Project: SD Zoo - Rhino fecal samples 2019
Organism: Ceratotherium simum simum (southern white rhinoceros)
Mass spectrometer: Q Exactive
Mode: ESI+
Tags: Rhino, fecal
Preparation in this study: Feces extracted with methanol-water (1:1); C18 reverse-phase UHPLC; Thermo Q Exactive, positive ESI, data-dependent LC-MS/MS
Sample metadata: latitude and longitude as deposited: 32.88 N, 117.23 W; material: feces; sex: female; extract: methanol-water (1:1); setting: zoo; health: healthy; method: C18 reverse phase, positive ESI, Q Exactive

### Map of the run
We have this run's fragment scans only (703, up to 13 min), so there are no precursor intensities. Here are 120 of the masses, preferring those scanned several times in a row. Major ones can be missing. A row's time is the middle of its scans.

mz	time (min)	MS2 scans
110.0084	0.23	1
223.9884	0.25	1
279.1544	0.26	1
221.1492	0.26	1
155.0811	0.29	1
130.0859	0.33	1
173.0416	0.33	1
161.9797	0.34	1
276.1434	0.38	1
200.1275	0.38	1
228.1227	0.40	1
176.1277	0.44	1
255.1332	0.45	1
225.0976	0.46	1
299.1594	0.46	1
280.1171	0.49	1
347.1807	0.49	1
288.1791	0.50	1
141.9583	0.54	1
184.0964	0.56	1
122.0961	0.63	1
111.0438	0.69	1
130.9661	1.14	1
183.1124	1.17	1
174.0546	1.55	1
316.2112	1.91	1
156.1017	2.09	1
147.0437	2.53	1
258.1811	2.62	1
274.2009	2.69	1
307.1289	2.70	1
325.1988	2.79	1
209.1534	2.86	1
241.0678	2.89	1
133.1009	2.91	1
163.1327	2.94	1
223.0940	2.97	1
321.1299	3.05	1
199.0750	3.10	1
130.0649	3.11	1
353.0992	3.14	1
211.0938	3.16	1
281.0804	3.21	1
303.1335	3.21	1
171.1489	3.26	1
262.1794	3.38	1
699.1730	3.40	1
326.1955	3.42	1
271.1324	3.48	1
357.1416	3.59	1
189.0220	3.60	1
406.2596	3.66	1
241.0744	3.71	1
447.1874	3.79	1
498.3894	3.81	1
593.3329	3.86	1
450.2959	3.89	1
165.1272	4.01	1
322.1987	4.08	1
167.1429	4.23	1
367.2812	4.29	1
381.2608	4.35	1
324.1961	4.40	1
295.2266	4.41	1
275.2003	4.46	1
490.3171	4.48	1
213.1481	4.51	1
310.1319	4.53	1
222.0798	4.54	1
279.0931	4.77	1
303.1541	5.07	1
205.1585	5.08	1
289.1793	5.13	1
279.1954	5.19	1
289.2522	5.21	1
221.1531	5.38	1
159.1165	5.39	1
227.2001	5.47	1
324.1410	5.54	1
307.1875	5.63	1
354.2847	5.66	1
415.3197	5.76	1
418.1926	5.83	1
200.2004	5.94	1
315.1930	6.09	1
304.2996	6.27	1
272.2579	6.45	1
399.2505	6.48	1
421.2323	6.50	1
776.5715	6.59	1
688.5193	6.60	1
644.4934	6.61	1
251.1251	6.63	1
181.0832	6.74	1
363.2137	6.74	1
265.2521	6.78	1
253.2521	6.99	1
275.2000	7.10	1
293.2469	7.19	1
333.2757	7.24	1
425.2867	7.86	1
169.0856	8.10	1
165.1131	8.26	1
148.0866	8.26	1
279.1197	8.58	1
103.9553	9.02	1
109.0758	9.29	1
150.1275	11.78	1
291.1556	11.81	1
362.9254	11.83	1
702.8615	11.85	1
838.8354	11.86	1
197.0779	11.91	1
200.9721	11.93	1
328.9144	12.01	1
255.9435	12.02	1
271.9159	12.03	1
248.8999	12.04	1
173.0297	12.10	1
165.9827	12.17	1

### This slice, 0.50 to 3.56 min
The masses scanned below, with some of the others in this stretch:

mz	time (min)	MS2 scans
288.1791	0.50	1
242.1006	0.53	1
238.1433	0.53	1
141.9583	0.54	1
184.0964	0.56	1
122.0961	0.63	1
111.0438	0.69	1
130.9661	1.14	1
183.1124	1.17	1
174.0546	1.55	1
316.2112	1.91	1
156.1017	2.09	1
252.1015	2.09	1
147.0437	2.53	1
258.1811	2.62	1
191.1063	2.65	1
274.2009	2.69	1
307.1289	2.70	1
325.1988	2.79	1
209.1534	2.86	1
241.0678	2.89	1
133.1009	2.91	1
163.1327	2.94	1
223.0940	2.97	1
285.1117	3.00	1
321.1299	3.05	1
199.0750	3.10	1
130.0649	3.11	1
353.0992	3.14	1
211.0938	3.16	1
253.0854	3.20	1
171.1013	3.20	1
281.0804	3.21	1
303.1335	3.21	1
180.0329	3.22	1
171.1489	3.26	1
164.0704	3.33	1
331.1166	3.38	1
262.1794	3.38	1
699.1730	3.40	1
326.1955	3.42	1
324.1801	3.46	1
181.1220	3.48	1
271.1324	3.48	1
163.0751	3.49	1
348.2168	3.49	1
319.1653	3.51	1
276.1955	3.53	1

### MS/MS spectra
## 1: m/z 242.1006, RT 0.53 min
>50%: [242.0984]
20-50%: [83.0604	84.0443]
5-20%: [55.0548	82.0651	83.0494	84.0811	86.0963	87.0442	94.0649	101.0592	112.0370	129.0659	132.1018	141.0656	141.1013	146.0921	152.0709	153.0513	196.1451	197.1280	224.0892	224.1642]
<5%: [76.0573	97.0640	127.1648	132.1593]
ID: Composition C9H17NNaO5+; not identified further. Confidence 0.94.
Fragment ions: m/z 55.0548 C4H7+ | m/z 82.0651 C5H8N+ | m/z 83.0494 C5H7O+ | m/z 84.0443 C4H6NO+ | m/z 84.0811 C5H10N+ | m/z 86.0963 C5H12N+ | m/z 87.0442 C4H7O2+ | m/z 94.0649 C6H8N+ | m/z 97.0640 C6H9O+ | m/z 101.0592 C5H9O2+ | m/z 112.0370 C3H7NNaO2+ | m/z 132.1018 C6H14NO2+ | m/z 152.0709 C8H10NO2+ | m/z 153.0513 C6H10NaO3+ | m/z 224.0892 C9H15NNaO4+ | m/z 242.0984 C9H17NNaO5+ (precursor)

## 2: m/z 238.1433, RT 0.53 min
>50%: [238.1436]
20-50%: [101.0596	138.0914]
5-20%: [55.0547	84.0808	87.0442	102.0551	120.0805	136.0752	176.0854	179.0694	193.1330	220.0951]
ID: Tentative composition C13H20NO3+. Confidence 0.77.
Fragment ions: m/z 55.0547 C4H7+ | m/z 84.0808 C5H10N+ | m/z 87.0442 C4H7O2+ | m/z 101.0596 C5H9O2+ | m/z 102.0551 C4H8NO2+ | m/z 120.0805 C8H10N+ | m/z 136.0752 C8H10NO+ | m/z 138.0914 C8H12NO+ | m/z 179.0694 C10H11O3+ | m/z 238.1436 C13H20NO3+ (precursor)

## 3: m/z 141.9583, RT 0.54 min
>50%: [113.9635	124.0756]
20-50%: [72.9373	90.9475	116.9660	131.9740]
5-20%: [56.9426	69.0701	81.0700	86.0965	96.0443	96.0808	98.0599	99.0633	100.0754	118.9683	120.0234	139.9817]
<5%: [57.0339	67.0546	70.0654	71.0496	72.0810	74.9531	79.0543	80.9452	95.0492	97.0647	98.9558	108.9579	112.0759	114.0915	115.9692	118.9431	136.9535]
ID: Reads as iron adduct ion (FeC3H4NO2+). Confidence 0.90.

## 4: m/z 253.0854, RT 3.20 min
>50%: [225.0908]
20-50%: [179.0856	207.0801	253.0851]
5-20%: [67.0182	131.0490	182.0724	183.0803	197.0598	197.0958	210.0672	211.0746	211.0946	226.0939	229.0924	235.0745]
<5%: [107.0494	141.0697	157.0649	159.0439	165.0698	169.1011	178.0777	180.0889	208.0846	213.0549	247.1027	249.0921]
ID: Composition C16H13O3+; not identified further. Confidence 1.00.
Fragment ions: m/z 67.0182 C4H3O+ | m/z 131.0490 C9H7O+ | m/z 157.0649 C11H9O+ | m/z 179.0856 C14H11+ | m/z 183.0803 C13H11O+ | m/z 197.0598 C13H9O2+ | m/z 197.0958 C14H13O+ | m/z 207.0801 C15H11O+ | m/z 210.0672 C14H10O2+• | m/z 211.0746 C14H11O2+ | m/z 225.0908 C15H13O2+ | m/z 235.0745 C16H11O2+ | m/z 253.0851 C16H13O3+ (precursor)

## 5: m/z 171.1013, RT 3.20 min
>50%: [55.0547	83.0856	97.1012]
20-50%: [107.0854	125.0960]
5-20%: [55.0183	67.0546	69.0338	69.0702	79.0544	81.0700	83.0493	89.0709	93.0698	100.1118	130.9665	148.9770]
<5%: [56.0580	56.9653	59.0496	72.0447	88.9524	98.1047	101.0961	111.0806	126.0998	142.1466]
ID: Composition C9H15O3+; not identified further. Confidence 1.00. Likely class: Lactones.
Fragment ions: m/z 55.0183 C3H3O+ | m/z 55.0547 C4H7+ | m/z 67.0546 C5H7+ | m/z 69.0338 C4H5O+ | m/z 69.0702 C5H9+ | m/z 79.0544 C6H7+ | m/z 81.0700 C6H9+ | m/z 83.0493 C5H7O+ | m/z 83.0856 C6H11+ | m/z 93.0698 C7H9+ | m/z 97.1012 C7H13+ | m/z 107.0854 C8H11+ | m/z 111.0806 C7H11O+ | m/z 125.0960 C8H13O+

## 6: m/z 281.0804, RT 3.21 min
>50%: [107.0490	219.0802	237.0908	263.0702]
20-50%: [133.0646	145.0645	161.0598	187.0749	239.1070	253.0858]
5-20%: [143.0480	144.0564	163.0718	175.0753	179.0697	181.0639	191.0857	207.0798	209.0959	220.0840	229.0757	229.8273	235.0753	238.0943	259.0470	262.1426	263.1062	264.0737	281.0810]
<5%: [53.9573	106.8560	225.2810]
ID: Composition C17H13O4+; not identified further. Confidence 1.00.
Fragment ions: m/z 107.0490 C7H7O+ | m/z 133.0646 C9H9O+ | m/z 144.0564 C10H8O+• | m/z 145.0645 C10H9O+ | m/z 161.0598 C10H9O2+ | m/z 181.0639 C13H9O+ | m/z 191.0857 C15H11+ | m/z 207.0798 C15H11O+ | m/z 209.0959 C15H13O+ | m/z 219.0802 C16H11O+ | m/z 235.0753 C16H11O2+ | m/z 237.0908 C16H13O2+ | m/z 253.0858 C16H13O3+ | m/z 263.0702 C17H11O3+ | m/z 281.0810 C17H13O4+ (precursor)

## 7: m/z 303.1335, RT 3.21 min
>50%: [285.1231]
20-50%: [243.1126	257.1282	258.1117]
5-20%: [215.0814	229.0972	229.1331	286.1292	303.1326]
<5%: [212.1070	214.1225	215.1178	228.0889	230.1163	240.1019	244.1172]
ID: Likely formula C16H18N2O4 ([M+H]+, ion C16H19N2O4+). Confidence 0.95.
Possible structures for C16H18N2O4 [M+H]+ (probability): C=CC1=C(C)C(=CC2=C(C)C(CCC(=O)O)C(=O)N2)NC1=O, p=0.38 | C=CC1=C(C)C(=O)NC1=CC1=C(C)C(CCC(=O)O)C(=O)N1, p=0.35 | other, p=0.27
Fragment ions: m/z 215.0814 C12H11N2O2+ | m/z 229.0972 C13H13N2O2+ | m/z 229.1331 C14H17N2O+ | m/z 243.1126 C14H15N2O2+ | m/z 257.1282 C15H17N2O2+ | m/z 258.1117 C15H16NO3+ | m/z 285.1231 C16H17N2O3+ | m/z 303.1326 C16H19N2O4+ (precursor)

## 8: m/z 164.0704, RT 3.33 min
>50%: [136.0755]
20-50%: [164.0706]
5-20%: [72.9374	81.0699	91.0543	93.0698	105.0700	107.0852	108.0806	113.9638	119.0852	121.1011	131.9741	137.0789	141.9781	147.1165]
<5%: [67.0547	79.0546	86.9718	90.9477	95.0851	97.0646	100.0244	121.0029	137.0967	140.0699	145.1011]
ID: Composition C9H10NO2+; not identified further. Confidence 0.98.
Possible structures for C9H11NO3 [M+H-H2O]+ (probability): Tyrosine, NC(Cc1ccc(O)cc1)C(=O)O, p=0.15 | 2-(2-imino-6-oxocyclohexylidene)propanoic acid, CC(C(=O)O)=C1C(=N)CCCC1=O, p=0.05 | CC(=O)c1c(CO)cnc(C)c1O, p=0.04 | 3-Hydroxyphenylalanine, NC(Cc1cccc(O)c1)C(=O)O, p=0.03 | other, p=0.73
Fragment ions: m/z 81.0699 C6H9+ | m/z 91.0543 C7H7+ | m/z 93.0698 C7H9+ | m/z 105.0700 C8H9+ | m/z 108.0806 C7H10N+ | m/z 136.0755 C8H10NO+ | m/z 164.0706 C9H10NO2+ (precursor)

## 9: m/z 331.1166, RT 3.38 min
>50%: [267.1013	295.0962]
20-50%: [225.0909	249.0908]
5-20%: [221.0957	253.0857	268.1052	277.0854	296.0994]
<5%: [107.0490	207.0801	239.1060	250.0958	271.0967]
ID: Likely formula C18H18O6 ([M+H]+, ion C18H19O6+). Confidence 0.91.
Possible structures for C18H18O6 [M+H]+ (probability): O=C(O)CCc1ccc(O)c(-c2cc(CCC(=O)O)ccc2O)c1, p=0.26 | O=C(O)CCc1ccc(Oc2cc(CCC(=O)O)ccc2O)cc1, p=0.08 | other, p=0.66
Fragment ions: m/z 221.0957 C16H13O+ | m/z 225.0909 C15H13O2+ | m/z 249.0908 C17H13O2+ | m/z 253.0857 C16H13O3+ | m/z 267.1013 C17H15O3+ | m/z 271.0967 C16H15O4+ | m/z 277.0854 C18H13O3+ | m/z 295.0962 C18H15O4+

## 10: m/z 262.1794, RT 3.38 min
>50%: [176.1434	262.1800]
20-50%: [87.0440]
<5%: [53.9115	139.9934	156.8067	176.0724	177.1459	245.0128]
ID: Composition C16H24NO2+; not identified further. Confidence 0.94.
Fragment ions: m/z 87.0440 C4H7O2+ | m/z 176.1434 C12H18N+ | m/z 262.1800 C16H24NO2+ (precursor)

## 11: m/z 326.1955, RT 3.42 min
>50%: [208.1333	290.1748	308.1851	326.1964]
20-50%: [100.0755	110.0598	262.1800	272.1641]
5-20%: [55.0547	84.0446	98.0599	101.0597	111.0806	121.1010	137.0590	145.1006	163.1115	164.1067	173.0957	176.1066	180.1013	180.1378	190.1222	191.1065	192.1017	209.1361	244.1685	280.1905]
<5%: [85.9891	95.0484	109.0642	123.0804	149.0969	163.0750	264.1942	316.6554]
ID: Composition C17H28NO5+; not identified further. Confidence 0.99.
Fragment ions: m/z 55.0547 C4H7+ | m/z 84.0446 C4H6NO+ | m/z 95.0484 C6H7O+ | m/z 98.0599 C5H8NO+ | m/z 100.0755 C5H10NO+ | m/z 101.0597 C5H9O2+ | m/z 109.0642 C7H9O+ | m/z 110.0598 C6H8NO+ | m/z 111.0806 C7H11O+ | m/z 121.1010 C9H13+ | m/z 123.0804 C8H11O+ | m/z 137.0590 C8H9O2+ | m/z 145.1006 C11H13+ | m/z 149.0969 C10H13O+ | m/z 163.0750 C10H11O2+ | m/z 163.1115 C11H15O+ | m/z 164.1067 C10H14NO+ | m/z 173.0957 C12H13O+ | m/z 176.1066 C11H14NO+ | m/z 180.1013 C10H14NO2+ | m/z 180.1378 C11H18NO+ | m/z 190.1222 C12H16NO+ | m/z 191.1065 C12H15O2+ | m/z 192.1017 C11H14NO2+ | m/z 208.1333 C12H18NO2+ | m/z 244.1685 C16H22NO+ | m/z 262.1800 C16H24NO2+ | m/z 272.1641 C17H22NO2+ | m/z 280.1905 C16H26NO3+ | m/z 290.1748 C17H24NO3+ | m/z 308.1851 C17H26NO4+ | m/z 326.1964 C17H28NO5+ (precursor)

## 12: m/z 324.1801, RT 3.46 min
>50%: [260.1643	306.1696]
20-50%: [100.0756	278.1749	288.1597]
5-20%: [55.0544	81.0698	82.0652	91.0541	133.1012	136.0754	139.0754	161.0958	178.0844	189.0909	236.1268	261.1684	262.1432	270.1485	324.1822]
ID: Composition C17H26NO5+; not identified further. Confidence 1.00.
Fragment ions: m/z 55.0544 C4H7+ | m/z 81.0698 C6H9+ | m/z 82.0652 C5H8N+ | m/z 91.0541 C7H7+ | m/z 100.0756 C5H10NO+ | m/z 133.1012 C10H13+ | m/z 136.0754 C8H10NO+ | m/z 139.0754 C8H11O2+ | m/z 161.0958 C11H13O+ | m/z 189.0909 C12H13O2+ | m/z 260.1643 C16H22NO2+ | m/z 262.1432 C15H20NO3+ | m/z 270.1485 C17H20NO2+ | m/z 278.1749 C16H24NO3+ | m/z 288.1597 C17H22NO3+ | m/z 306.1696 C17H24NO4+ | m/z 324.1822 C17H26NO5+ (precursor)

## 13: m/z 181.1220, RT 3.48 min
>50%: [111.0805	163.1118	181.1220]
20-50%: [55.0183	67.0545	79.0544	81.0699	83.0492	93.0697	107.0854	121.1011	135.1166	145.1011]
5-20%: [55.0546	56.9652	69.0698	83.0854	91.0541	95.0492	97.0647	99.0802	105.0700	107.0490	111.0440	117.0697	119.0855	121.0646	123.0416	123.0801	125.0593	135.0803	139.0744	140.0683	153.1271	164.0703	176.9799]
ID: Composition C11H17O2+; not identified further. Confidence 1.00.
Fragment ions: m/z 55.0183 C3H3O+ | m/z 55.0546 C4H7+ | m/z 67.0545 C5H7+ | m/z 69.0698 C5H9+ | m/z 79.0544 C6H7+ | m/z 81.0699 C6H9+ | m/z 83.0492 C5H7O+ | m/z 83.0854 C6H11+ | m/z 91.0541 C7H7+ | m/z 93.0697 C7H9+ | m/z 95.0492 C6H7O+ | m/z 97.0647 C6H9O+ | m/z 99.0802 C6H11O+ | m/z 105.0700 C8H9+ | m/z 107.0490 C7H7O+ | m/z 107.0854 C8H11+ | m/z 111.0440 C6H7O2+ | m/z 111.0805 C7H11O+ | m/z 117.0697 C9H9+ | m/z 119.0855 C9H11+ | m/z 121.0646 C8H9O+ | m/z 121.1011 C9H13+ | m/z 123.0801 C8H11O+ | m/z 125.0593 C7H9O2+ | m/z 135.0803 C9H11O+ | m/z 135.1166 C10H15+ | m/z 139.0744 C8H11O2+ | m/z 145.1011 C11H13+ | m/z 153.1271 C10H17O+ | m/z 163.1118 C11H15O+ | m/z 181.1220 C11H17O2+ (precursor)

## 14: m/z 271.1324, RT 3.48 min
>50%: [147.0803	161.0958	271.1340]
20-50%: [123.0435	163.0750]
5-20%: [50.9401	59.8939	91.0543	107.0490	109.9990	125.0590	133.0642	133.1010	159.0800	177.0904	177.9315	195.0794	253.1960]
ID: Composition C17H19O3+; not identified further. Confidence 1.00.
Fragment ions: m/z 91.0543 C7H7+ | m/z 107.0490 C7H7O+ | m/z 123.0435 C7H7O2+ | m/z 125.0590 C7H9O2+ | m/z 133.0642 C9H9O+ | m/z 133.1010 C10H13+ | m/z 147.0803 C10H11O+ | m/z 159.0800 C11H11O+ | m/z 161.0958 C11H13O+ | m/z 163.0750 C10H11O2+ | m/z 177.0904 C11H13O2+ | m/z 195.0794 C14H11O+ | m/z 271.1340 C17H19O3+ (precursor)

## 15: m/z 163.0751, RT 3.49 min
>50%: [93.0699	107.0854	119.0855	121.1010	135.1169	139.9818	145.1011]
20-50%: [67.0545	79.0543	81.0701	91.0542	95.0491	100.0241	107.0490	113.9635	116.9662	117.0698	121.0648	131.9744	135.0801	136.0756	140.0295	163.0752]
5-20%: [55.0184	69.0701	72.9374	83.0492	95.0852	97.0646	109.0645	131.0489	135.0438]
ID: Composition C10H11O2+; not identified further. Confidence 1.00.
Possible structures for C10H10O2 [M+H]+ (probability): 2-methoxycinnamaldehyde, COc1ccccc1C=CC=O, p=0.07 | spiro[bicyclo[2.2.1]hept-2-ene-5,5'-furan]-2'-one, O=C1C=CC2(CC3C=CC2C3)O1, p=0.04 | C=C1OC(=O)C2=C1CC1(CC1)C2, p=0.03 | other, p=0.86
Fragment ions: m/z 55.0184 C3H3O+ | m/z 67.0545 C5H7+ | m/z 79.0543 C6H7+ | m/z 81.0701 C6H9+ | m/z 83.0492 C5H7O+ | m/z 91.0542 C7H7+ | m/z 93.0699 C7H9+ | m/z 95.0491 C6H7O+ | m/z 97.0646 C6H9O+ | m/z 107.0490 C7H7O+ | m/z 107.0854 C8H11+ | m/z 109.0645 C7H9O+ | m/z 117.0698 C9H9+ | m/z 119.0855 C9H11+ | m/z 121.0648 C8H9O+ | m/z 131.0489 C9H7O+ | m/z 135.0438 C8H7O2+ | m/z 135.0801 C9H11O+ | m/z 163.0752 C10H11O2+ (precursor)

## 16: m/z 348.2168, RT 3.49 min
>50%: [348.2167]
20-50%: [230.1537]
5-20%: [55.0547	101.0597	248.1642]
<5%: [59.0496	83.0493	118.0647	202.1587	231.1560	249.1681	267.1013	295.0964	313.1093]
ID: Tentative composition C20H30NO4+. Confidence 0.89.
Fragment ions: m/z 55.0547 C4H7+ | m/z 83.0493 C5H7O+ | m/z 101.0597 C5H9O2+ | m/z 118.0647 C8H8N+ | m/z 202.1587 C14H20N+ | m/z 230.1537 C15H20NO+ | m/z 248.1642 C15H22NO2+ | m/z 348.2167 C20H30NO4+ (precursor)

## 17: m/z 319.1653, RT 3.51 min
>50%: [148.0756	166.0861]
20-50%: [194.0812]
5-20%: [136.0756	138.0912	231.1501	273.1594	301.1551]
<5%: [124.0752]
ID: Likely formula C17H22N2O4 ([M+H]+, ion C17H23N2O4+). Confidence 0.95.
Fragment ions: m/z 124.0752 C7H10NO+ | m/z 136.0756 C8H10NO+ | m/z 138.0912 C8H12NO+ | m/z 148.0756 C9H10NO+ | m/z 166.0861 C9H12NO2+ | m/z 194.0812 C10H12NO3+ | m/z 273.1594 C16H21N2O2+ | m/z 301.1551 C17H21N2O3+

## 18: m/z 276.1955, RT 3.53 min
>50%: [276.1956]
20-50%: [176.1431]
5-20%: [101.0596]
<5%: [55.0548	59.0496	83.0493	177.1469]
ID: Composition C17H26NO2+; not identified further. Confidence 0.99.
Fragment ions: m/z 55.0548 C4H7+ | m/z 83.0493 C5H7O+ | m/z 101.0596 C5H9O2+ | m/z 176.1431 C12H18N+ | m/z 276.1956 C17H26NO2+ (precursor)

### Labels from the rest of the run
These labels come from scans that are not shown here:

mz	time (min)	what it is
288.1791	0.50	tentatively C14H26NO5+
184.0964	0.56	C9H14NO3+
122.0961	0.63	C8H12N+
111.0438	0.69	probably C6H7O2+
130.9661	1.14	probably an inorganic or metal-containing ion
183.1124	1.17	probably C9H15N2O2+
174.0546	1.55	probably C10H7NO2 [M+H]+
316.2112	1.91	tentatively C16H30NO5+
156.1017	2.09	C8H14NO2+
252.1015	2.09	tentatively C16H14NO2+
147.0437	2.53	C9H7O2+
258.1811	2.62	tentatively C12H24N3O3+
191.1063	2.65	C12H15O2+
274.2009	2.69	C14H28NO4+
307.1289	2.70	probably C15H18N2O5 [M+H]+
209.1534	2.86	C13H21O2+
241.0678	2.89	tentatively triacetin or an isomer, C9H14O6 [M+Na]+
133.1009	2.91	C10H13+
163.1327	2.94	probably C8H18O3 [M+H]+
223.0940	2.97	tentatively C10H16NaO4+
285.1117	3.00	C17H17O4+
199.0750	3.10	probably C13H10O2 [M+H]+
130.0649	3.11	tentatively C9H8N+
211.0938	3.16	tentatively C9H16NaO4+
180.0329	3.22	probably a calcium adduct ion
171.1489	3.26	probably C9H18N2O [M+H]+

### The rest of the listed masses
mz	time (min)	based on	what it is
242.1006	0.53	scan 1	C9H17NNaO5+
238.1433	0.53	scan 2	tentatively C13H20NO3+
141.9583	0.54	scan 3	probably an iron adduct ion
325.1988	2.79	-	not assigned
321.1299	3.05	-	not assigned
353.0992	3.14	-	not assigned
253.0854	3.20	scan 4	C16H13O3+
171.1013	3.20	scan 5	C9H15O3+
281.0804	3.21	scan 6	C17H13O4+
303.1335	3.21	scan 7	probably C16H18N2O4 [M+H]+
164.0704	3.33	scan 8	C9H10NO2+
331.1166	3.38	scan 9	probably C18H18O6 [M+H]+
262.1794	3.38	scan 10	C16H24NO2+
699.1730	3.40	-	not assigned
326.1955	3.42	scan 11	C17H28NO5+
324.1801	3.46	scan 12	C17H26NO5+
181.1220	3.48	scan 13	C11H17O2+
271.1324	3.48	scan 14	C17H19O3+
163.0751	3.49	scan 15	C10H11O2+
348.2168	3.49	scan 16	tentatively C20H30NO4+
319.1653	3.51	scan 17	probably C17H22N2O4 [M+H]+
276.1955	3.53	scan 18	C17H26NO2+